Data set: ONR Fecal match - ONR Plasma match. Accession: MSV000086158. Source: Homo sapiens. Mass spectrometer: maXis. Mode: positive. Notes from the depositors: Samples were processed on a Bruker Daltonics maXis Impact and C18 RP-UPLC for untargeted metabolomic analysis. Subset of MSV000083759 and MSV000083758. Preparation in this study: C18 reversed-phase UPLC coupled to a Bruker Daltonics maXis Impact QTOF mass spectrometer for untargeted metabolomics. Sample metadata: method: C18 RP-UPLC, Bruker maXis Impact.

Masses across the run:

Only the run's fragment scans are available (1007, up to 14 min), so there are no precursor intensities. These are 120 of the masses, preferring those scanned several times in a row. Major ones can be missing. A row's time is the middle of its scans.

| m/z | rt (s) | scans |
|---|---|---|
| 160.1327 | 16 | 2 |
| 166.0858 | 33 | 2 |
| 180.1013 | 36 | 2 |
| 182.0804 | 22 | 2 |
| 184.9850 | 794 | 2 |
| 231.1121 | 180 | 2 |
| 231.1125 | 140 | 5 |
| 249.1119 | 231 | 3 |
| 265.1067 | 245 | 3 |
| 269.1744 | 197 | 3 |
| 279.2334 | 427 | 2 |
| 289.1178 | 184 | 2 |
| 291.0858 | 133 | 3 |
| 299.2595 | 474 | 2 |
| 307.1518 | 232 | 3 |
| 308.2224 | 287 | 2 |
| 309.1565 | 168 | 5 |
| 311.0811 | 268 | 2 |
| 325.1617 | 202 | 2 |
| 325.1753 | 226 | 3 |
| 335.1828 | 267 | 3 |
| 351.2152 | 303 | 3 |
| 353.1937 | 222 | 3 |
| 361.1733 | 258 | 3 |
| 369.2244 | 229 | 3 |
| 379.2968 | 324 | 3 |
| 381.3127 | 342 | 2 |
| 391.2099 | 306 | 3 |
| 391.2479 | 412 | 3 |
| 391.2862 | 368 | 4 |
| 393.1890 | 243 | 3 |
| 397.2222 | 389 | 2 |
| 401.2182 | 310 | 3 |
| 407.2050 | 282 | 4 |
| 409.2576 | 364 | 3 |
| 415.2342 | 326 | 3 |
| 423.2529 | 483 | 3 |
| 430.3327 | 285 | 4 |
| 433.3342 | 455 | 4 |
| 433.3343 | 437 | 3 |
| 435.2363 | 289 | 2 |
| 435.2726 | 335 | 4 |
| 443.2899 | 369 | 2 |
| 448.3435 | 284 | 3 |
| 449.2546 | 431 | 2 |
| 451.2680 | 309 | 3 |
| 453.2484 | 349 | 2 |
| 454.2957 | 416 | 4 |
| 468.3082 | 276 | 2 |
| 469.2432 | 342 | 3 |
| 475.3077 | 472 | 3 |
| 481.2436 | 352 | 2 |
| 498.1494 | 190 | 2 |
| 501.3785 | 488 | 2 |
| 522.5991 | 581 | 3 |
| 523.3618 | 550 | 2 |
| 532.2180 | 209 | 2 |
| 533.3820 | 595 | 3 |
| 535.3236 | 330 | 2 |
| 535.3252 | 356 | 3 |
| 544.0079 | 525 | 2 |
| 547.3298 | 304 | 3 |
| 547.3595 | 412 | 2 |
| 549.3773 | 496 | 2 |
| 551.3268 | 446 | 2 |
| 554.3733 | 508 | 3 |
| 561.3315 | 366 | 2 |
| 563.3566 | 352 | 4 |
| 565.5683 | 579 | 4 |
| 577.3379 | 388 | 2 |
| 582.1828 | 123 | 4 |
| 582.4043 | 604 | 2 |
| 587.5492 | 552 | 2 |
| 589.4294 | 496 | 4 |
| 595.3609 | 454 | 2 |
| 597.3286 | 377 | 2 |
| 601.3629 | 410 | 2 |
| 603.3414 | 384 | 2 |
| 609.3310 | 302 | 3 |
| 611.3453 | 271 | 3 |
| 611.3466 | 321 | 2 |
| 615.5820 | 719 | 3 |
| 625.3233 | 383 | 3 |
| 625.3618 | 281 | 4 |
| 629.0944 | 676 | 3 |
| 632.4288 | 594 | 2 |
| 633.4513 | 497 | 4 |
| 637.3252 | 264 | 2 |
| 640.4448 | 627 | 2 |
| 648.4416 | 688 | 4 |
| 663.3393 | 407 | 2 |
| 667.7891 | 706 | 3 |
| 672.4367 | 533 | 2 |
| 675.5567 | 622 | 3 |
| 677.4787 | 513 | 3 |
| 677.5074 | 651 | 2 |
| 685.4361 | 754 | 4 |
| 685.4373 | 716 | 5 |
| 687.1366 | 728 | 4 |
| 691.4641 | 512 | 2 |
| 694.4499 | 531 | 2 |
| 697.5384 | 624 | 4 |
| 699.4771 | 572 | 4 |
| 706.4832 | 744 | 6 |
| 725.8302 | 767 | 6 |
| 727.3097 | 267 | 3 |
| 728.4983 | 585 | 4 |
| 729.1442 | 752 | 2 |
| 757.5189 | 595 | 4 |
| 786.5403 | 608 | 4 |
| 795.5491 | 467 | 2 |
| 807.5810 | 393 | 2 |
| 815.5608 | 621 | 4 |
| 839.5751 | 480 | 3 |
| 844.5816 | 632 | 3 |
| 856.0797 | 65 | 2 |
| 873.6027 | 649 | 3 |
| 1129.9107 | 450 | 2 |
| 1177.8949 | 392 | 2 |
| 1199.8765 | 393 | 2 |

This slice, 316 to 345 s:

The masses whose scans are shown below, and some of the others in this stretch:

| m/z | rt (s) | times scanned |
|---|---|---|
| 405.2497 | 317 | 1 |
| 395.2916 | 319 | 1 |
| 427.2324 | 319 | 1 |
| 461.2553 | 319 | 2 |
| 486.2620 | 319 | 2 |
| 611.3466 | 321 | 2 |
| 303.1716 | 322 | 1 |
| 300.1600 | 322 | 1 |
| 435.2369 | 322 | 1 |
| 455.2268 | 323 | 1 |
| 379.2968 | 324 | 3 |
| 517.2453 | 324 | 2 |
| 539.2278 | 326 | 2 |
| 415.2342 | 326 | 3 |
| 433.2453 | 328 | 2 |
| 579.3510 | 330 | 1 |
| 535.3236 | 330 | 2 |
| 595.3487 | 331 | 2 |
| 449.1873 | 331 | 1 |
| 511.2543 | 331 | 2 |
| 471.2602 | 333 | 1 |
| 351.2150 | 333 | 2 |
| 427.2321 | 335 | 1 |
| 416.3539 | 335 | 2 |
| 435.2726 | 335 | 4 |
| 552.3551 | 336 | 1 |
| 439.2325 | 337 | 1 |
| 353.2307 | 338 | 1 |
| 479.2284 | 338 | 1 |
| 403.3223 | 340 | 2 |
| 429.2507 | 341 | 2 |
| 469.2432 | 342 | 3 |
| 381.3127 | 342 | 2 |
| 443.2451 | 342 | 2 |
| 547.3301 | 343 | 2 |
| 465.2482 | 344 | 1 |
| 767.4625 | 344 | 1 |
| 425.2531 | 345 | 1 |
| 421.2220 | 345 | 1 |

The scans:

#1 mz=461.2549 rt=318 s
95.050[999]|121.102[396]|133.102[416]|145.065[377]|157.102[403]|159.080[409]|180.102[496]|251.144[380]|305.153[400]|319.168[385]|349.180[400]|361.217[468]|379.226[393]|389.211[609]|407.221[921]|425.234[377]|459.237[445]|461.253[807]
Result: Ion C26H37O7+, likely [M+H]+ of C26H36O7; structure open.
Peak assignments: 461.253 precursor; 425.234 C26H33O5+; 407.221 C26H31O4+; 389.211 C26H29O3+; 379.226 C25H31O3+; 361.217 C25H29O2+; 349.180 C23H25O3+; 251.144 C18H19O+; 159.080 C11H11O+; 157.102 C12H13+; 145.065 C10H9O+; 133.102 C10H13+; 121.102 C9H13+; 95.050 C6H7O+
Possible structures for C26H36O7 [M+H]+ (probability): Tridesacetoxykhivorin, CC1(C)C(O)CC(O)C2(C)C1CC(O)C1(C)C2CCC2(C)C(c3ccoc3)OC(=O)C3OC321 0.13; CC1(C)C(O)CC(O)C2(C)C1CC(=O)C1(C)C2CCC2(C)C(c3ccoc3)OC(=O)CC21O 0.04; something else 0.83

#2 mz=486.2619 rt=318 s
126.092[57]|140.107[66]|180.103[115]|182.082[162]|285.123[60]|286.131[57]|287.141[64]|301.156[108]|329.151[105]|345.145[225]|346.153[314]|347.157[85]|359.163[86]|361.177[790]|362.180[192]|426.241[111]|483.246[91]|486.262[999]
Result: Ion C26H36N3O6+, likely [M+H]+ of C26H35N3O6; structure open.
Peak assignments: 426.241 C24H32N3O4+; 345.145 C18H21N2O5+; 301.156 C17H21N2O3+; 287.141 C16H19N2O3+; 286.131 C13H20NO6+; 285.123 C16H17N2O3+; 182.082 C9H12NO3+; 180.103 C10H14NO2+; 140.107 C8H14NO+; 126.092 C7H12NO+

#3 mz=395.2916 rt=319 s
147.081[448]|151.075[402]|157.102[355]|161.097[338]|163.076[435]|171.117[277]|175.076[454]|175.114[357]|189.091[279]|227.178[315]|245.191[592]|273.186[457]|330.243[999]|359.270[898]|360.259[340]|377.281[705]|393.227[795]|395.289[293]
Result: Ion C22H39N2O4+, likely [M+H]+ of C22H38N2O4; structure open.
Peak assignments: 395.289 precursor; 377.281 C22H37N2O3+; 360.259 C22H34NO3+; 359.270 C22H35N2O2+; 330.243 C21H32NO2+; 245.191 C17H25O+; 227.178 C12H23N2O2+; 189.091 C12H13O2+; 175.114 C12H15O+; 175.076 C11H11O2+; 171.117 C13H15+; 163.076 C10H11O2+; 161.097 C11H13O+; 157.102 C12H13+; 151.075 C9H11O2+; 147.081 C10H11O+

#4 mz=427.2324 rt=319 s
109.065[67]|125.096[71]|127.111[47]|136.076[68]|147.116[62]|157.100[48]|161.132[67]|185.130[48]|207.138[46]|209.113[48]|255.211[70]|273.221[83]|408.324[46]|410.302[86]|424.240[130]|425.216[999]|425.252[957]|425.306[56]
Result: The ion is C20H36NaO8+. This scan alone may not settle the call.

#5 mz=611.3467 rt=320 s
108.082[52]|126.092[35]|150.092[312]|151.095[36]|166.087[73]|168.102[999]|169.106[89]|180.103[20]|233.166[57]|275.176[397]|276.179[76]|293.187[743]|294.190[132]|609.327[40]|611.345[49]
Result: Ion C33H47N4O7+, likely [M+H]+ of C33H46N4O7; structure open. Class: Tetrapyrroles and derivatives.
Peak assignments: 611.345 precursor; 293.187 C16H25N2O3+; 275.176 C16H23N2O2+; 233.166 C14H21N2O+; 168.102 C9H14NO2+; 166.087 C9H12NO2+; 150.092 C9H12NO+; 108.082 C7H10N+

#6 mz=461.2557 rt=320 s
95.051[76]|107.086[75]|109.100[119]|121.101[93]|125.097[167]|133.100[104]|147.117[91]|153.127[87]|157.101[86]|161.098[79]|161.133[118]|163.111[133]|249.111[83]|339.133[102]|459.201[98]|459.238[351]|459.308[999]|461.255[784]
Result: The ion is C26H37O7+. This scan alone may not settle the call.

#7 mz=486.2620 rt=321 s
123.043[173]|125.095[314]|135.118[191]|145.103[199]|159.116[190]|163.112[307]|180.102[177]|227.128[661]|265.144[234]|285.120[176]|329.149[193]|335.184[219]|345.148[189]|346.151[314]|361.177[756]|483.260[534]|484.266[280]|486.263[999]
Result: Ion C26H36N3O6+, likely [M+H]+ of C26H35N3O6; structure open. This scan alone may not settle the call.
Peak assignments: 486.263 precursor; 335.184 C19H27O5+; 329.149 C18H21N2O4+; 265.144 C15H21O4+; 227.128 C12H19O4+; 180.102 C10H14NO2+; 163.112 C11H15O+; 159.116 C12H15+; 145.103 C11H13+; 135.118 C10H15+; 125.095 C8H13O+

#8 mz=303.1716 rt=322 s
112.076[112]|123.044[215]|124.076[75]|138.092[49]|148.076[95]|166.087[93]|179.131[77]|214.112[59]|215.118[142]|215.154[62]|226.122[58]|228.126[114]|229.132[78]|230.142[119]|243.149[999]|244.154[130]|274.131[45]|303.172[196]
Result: Tentatively CCC1=C(C)C(=O)NC1=Cc1[nH]c(C)c(CCC(=O)O)c1C or a related isomer (C17H22N2O3, [M+H]+). Class: Tetrapyrroles and derivatives.
Peak assignments: 303.172 precursor; 243.149 C15H19N2O+; 229.132 C14H17N2O+; 226.122 C15H16NO+; 215.154 C14H19N2+; 215.118 C13H15N2O+; 166.087 C9H12NO2+; 148.076 C9H10NO+; 138.092 C8H12NO+; 124.076 C7H10NO+; 123.044 C7H7O2+; 112.076 C6H10NO+
Possible structures for C17H22N2O3 [M+H]+ (probability): CCC1=C(C)C(=O)NC1=Cc1[nH]c(C)c(CCC(=O)O)c1C 0.20; CCC1=C(CC)C(=Cc2[nH]cc(CCC(=O)O)c2C)NC1=O 0.04; CCC1=C(C)C(=O)NC1=Cc1cc(C)c(CCCC(=O)O)[nH]1 0.03; something else 0.73

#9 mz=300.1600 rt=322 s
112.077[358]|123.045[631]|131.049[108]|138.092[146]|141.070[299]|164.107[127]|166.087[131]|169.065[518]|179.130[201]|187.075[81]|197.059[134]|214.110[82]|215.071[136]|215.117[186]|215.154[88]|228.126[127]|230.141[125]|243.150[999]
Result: Tentative composition C18H22NO3+.
Peak assignments: 215.071 C13H11O3+; 197.059 C13H9O2+; 187.075 C12H11O2+; 169.065 C12H9O+; 166.087 C9H12NO2+; 164.107 C10H14NO+; 141.070 C11H9+; 138.092 C8H12NO+; 131.049 C9H7O+; 123.045 C7H7O2+; 112.077 C6H10NO+

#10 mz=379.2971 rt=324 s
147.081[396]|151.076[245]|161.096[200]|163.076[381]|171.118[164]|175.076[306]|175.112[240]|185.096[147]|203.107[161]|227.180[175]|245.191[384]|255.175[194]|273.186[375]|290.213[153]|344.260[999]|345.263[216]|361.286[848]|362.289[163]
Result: Ion C22H39N2O3+, likely [M+H]+ of C22H38N2O3; structure open.
Peak assignments: 361.286 C22H37N2O2+; 344.260 C22H34NO2+; 290.213 C18H28NO2+; 245.191 C17H25O+; 203.107 C13H15O2+; 185.096 C13H13O+; 175.112 C12H15O+; 175.076 C11H11O2+; 171.118 C13H15+; 163.076 C10H11O2+; 161.096 C11H13O+; 151.076 C9H11O2+; 147.081 C10H11O+

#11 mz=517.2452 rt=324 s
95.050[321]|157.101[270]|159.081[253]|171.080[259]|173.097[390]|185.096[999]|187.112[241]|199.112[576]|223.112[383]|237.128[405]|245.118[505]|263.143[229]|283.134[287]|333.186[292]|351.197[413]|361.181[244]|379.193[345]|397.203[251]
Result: Ion C28H37O9+, likely [M+H]+ of C28H36O9; structure open.
Peak assignments: 397.203 C24H29O5+; 379.193 C24H27O4+; 351.197 C23H27O3+; 333.186 C23H25O2+; 283.134 C18H19O3+; 263.143 C19H19O+; 245.118 C15H17O3+; 237.128 C17H17O+; 223.112 C16H15O+; 199.112 C14H15O+; 187.112 C13H15O+; 185.096 C13H13O+; 173.097 C12H13O+; 171.080 C12H11O+; 159.081 C11H11O+; 157.101 C12H13+; 95.050 C6H7O+

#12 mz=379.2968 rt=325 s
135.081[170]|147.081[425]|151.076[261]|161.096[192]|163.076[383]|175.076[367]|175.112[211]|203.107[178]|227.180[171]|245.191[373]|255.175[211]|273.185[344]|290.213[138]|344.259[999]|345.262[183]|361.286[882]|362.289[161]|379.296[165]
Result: Tentative composition C22H39N2O3+.
Peak assignments: 379.296 precursor; 361.286 C22H37N2O2+; 344.259 C22H34NO2+; 290.213 C18H28NO2+; 245.191 C17H25O+; 203.107 C13H15O2+; 175.112 C12H15O+; 175.076 C11H11O2+; 163.076 C10H11O2+; 161.096 C11H13O+; 151.076 C9H11O2+; 147.081 C10H11O+; 135.081 C9H11O+

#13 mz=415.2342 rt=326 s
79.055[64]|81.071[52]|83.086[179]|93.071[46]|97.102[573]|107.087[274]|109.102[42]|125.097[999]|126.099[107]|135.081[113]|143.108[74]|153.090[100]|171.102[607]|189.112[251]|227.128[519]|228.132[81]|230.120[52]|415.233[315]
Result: Tentative composition C21H35O8+.
Peak assignments: 415.233 precursor; 227.128 C12H19O4+; 189.112 C9H17O4+; 171.102 C9H15O3+; 153.090 C9H13O2+; 143.108 C8H15O2+; 135.081 C9H11O+; 125.097 C8H13O+; 109.102 C8H13+; 107.087 C8H11+; 97.102 C7H13+; 93.071 C7H9+; 83.086 C6H11+; 81.071 C6H9+; 79.055 C6H7+

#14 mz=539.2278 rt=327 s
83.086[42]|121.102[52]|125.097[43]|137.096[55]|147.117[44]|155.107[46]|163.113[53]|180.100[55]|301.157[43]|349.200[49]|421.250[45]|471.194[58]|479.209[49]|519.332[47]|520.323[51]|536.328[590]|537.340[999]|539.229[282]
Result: Comes out with scan 11, and the two masses fit one molecule, C28H36O9, as [M+H]+ there and [M+Na]+ here. The ion is then C28H36NaO9+.

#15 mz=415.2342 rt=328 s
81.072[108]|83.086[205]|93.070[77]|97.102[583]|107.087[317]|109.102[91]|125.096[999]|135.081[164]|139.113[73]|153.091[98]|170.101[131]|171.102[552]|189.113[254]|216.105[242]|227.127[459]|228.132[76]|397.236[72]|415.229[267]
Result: Tentative composition C21H35O8+.
Peak assignments: 227.127 C12H19O4+; 189.113 C9H17O4+; 171.102 C9H15O3+; 153.091 C9H13O2+; 139.113 C9H15O+; 135.081 C9H11O+; 125.096 C8H13O+; 109.102 C8H13+; 107.087 C8H11+; 97.102 C7H13+; 93.070 C7H9+; 83.086 C6H11+

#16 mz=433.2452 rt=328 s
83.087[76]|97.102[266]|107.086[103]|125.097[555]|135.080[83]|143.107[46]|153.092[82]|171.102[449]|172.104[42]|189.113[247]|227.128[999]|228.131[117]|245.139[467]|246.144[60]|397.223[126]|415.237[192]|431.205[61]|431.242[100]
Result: Tentative composition C21H37O9+.
Peak assignments: 415.237 C21H35O8+; 397.223 C21H33O7+; 245.139 C12H21O5+; 227.128 C12H19O4+; 189.113 C9H17O4+; 171.102 C9H15O3+; 153.092 C9H13O2+; 143.107 C8H15O2+; 135.080 C9H11O+; 125.097 C8H13O+; 107.086 C8H11+; 97.102 C7H13+; 83.087 C6H11+

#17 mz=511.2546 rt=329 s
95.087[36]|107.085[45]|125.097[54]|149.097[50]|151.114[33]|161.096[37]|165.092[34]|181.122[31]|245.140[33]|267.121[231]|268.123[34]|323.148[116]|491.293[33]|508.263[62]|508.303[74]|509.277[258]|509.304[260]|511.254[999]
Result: Tentative composition C24H40NaO10+.
Peak assignments: 511.254 precursor; 245.140 C12H21O5+; 165.092 C10H13O2+; 151.114 C10H15O+; 149.097 C10H13O+; 125.097 C8H13O+; 95.087 C7H11+

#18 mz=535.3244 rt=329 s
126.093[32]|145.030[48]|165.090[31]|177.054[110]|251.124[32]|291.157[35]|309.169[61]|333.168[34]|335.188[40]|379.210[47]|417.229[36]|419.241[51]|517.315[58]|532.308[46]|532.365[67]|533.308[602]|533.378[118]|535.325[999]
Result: Tentative formulas, best first: C30H47O8+, score 0.42; C25H47N2O10+, score 0.10.

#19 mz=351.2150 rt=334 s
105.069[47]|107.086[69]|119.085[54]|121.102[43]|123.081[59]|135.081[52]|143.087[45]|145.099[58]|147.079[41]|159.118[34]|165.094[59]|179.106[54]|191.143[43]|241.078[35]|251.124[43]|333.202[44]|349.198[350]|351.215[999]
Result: Tentative composition C20H31O5+. This scan alone may not settle the call.

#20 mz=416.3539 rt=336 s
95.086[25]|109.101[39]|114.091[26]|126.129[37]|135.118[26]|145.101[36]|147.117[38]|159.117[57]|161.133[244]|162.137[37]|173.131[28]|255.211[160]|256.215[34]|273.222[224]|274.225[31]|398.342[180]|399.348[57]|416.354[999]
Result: Formula C27H45NO2, ion [M+H]+. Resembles Tomatidine (CC1CCC2(NC1)OC1CC3C4CCC5CC(O)CCC5(C)C4CCC3(C)C1C2C) but not peak for peak; possibly an isomer.
Peak assignments: 416.354 precursor; 398.342 C27H44NO+; 273.222 C19H29O+; 255.211 C19H27+; 161.133 C12H17+; 159.117 C12H15+; 147.117 C11H15+; 145.101 C11H13+; 135.118 C10H15+; 126.129 C8H16N+; 114.091 C6H12NO+

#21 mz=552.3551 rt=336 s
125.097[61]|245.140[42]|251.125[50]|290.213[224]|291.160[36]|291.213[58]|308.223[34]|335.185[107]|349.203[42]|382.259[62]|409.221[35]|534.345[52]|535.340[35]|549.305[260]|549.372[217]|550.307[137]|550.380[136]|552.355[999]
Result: Mass differences fit H2O to 534.345.

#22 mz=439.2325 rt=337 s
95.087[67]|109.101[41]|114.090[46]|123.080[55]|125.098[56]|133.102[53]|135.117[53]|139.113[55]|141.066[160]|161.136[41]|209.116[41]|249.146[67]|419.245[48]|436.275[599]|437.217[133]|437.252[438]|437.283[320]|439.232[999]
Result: Fragments with one fitting formula: 125.098 C8H13O+, 95.087 C7H11+.

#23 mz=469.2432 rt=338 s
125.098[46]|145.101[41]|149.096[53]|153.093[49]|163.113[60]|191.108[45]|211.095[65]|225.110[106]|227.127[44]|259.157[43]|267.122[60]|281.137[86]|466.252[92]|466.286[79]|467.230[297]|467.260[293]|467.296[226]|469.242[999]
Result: The ion is C22H38NaO9+.
Peak assignments: 469.242 precursor; 259.157 C13H23O5+; 225.110 C10H18NaO4+; 191.108 C12H15O2+; 163.113 C11H15O+; 153.093 C9H13O2+; 149.096 C10H13O+; 125.098 C8H13O+

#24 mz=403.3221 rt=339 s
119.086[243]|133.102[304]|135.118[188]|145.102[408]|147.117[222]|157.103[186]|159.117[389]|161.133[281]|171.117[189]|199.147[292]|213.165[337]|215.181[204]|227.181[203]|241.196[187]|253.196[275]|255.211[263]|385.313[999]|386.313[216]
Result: Ion C26H43O3+, likely [M+H-2H2O]+ of C26H46O5; structure open. Class: Steroids and steroid derivatives.
Peak assignments: 385.313 C26H41O2+; 255.211 C19H27+; 241.196 C18H25+; 227.181 C17H23+; 215.181 C16H23+; 213.165 C16H21+; 199.147 C15H19+; 171.117 C13H15+; 161.133 C12H17+; 159.117 C12H15+; 157.103 C12H13+; 147.117 C11H15+; 145.102 C11H13+; 135.118 C10H15+; 133.102 C10H13+; 119.086 C9H11+
Possible structures for C26H46O5 [M+H-2H2O]+ (probability): CC(CCC(O)CCO)C1CCC2C3C(O)CC4CC(O)CCC4(C)C3CC(O)C12C 0.12; CC(O)C(O)CCC(C)C1CCC2C3C(O)CC4CC(O)CCC4(C)C3CC(O)C12C 0.06; CC(CCCC(O)CO)C1CCC2C3C(O)CC4CC(O)CCC4(C)C3CC(O)C12C (in silico) 0.05; something else 0.77

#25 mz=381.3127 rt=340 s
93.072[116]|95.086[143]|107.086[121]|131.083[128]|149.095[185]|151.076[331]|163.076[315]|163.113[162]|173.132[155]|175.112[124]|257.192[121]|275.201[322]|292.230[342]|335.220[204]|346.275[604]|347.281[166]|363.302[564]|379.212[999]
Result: Mass differences fit H2O to 363.302, H2O + NH3 to 346.275.

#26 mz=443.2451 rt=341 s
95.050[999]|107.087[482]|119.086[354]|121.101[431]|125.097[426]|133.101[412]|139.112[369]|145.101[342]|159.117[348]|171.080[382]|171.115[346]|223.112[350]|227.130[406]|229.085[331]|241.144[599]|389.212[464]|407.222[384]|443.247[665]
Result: Tentative composition C26H35O6+.
Peak assignments: 443.247 precursor; 407.222 C26H31O4+; 389.212 C26H29O3+; 241.144 C13H21O4+; 229.085 C14H13O3+; 227.130 C12H19O4+; 223.112 C16H15O+; 171.115 C13H15+; 171.080 C12H11O+; 159.117 C12H15+; 145.101 C11H13+; 139.112 C9H15O+; 133.101 C10H13+; 125.097 C8H13O+; 121.101 C9H13+; 119.086 C9H11+; 107.087 C8H11+; 95.050 C6H7O+

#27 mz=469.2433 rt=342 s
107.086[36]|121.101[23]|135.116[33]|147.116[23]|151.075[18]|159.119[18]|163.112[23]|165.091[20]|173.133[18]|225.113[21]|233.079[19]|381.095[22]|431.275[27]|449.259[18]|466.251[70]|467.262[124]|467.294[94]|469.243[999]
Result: The ion is C22H38NaO9+. This scan alone may not settle the call.
Peak assignments: 469.243 precursor; 233.079 C11H14NaO4+; 225.113 C12H17O4+; 165.091 C10H13O2+; 163.112 C11H15O+; 159.119 C12H15+; 107.086 C8H11+

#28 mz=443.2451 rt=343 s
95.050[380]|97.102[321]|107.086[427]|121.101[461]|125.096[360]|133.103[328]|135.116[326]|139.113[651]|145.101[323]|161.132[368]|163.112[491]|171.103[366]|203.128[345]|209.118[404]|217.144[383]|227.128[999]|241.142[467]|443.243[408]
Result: Tentative formulas, best first: C26H35O6+, score 0.43. Fragments with one fitting formula: 97.102 C7H13+.

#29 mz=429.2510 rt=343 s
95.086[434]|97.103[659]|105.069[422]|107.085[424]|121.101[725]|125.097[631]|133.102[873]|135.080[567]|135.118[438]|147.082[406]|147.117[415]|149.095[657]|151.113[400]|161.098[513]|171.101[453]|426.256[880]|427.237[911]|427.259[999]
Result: Ion C22H37O8+, likely [M+H]+ of C22H36O8; structure open. This scan alone may not settle the call.
Peak assignments: 171.101 C9H15O3+; 161.098 C11H13O+; 151.113 C10H15O+; 149.095 C10H13O+; 147.117 C11H15+; 147.082 C10H11O+; 135.118 C10H15+; 135.080 C9H11O+; 133.102 C10H13+; 125.097 C8H13O+; 121.101 C9H13+; 107.085 C8H11+; 105.069 C8H9+; 97.103 C7H13+; 95.086 C7H11+

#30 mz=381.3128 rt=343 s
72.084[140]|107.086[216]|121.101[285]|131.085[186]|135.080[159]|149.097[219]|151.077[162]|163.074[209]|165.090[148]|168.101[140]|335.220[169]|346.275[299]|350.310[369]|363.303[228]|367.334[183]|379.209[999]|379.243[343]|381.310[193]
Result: Mass differences fit H2O to 363.303, H2O + NH3 to 346.275. Fragments with one fitting formula: 107.086 C8H11+.

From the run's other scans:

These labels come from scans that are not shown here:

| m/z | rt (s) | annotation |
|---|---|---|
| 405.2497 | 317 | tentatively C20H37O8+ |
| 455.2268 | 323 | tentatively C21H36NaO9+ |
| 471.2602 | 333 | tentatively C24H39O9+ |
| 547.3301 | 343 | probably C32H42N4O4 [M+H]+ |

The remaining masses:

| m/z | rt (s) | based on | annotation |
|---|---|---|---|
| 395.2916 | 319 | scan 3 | probably C22H38N2O4 [M+H]+ |
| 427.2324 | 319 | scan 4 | probably C20H36NaO8+ |
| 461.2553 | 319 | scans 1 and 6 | probably C26H36O7 [M+H]+ |
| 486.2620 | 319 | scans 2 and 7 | probably C26H35N3O6 [M+H]+ |
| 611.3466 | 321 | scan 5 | probably C33H46N4O7 [M+H]+ |
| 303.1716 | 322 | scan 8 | tentatively CCC1=C(C)C(=O)NC1=Cc1[nH]c(C)c(CCC(=O)O)c1C or an isomer, C17H22N2O3 [M+H]+ |
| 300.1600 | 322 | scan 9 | tentatively C18H22NO3+ |
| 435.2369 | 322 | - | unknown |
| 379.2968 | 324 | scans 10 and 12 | probably C22H38N2O3 [M+H]+ |
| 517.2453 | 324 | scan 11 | probably C28H36O9 [M+H]+ |
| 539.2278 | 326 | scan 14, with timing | probably [M+Na]+ of the molecule that gives 517.2453 (C28H36O9) |
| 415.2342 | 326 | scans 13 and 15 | tentatively C21H35O8+ |
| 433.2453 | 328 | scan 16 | tentatively C21H37O9+ |
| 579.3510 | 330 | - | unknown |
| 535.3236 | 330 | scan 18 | unknown |
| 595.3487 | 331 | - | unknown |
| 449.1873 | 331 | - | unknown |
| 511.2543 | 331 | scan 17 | tentatively C24H40NaO10+ |
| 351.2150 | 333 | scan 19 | tentatively C20H31O5+ |
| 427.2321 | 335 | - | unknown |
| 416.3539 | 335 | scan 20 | tentatively Tomatidine or an isomer, C27H45NO2 [M+H]+ |
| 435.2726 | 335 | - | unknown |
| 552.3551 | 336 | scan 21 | unknown |
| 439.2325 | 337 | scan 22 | unknown |
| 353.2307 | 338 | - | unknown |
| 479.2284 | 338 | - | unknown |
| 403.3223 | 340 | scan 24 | probably C26H46O5 [M+H-2H2O]+ |
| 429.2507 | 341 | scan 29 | probably C22H36O8 [M+H]+ |
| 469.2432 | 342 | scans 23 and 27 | C22H38NaO9+ |
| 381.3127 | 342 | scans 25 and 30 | unknown |
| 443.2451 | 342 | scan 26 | tentatively C26H35O6+ |
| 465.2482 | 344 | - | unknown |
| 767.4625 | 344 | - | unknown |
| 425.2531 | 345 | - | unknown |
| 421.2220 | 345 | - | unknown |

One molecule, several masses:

- At 324 s, 2 masses probably come from one molecule, C28H36O9: 517.2453 [M+H]+ and 539.2278 [M+Na]+.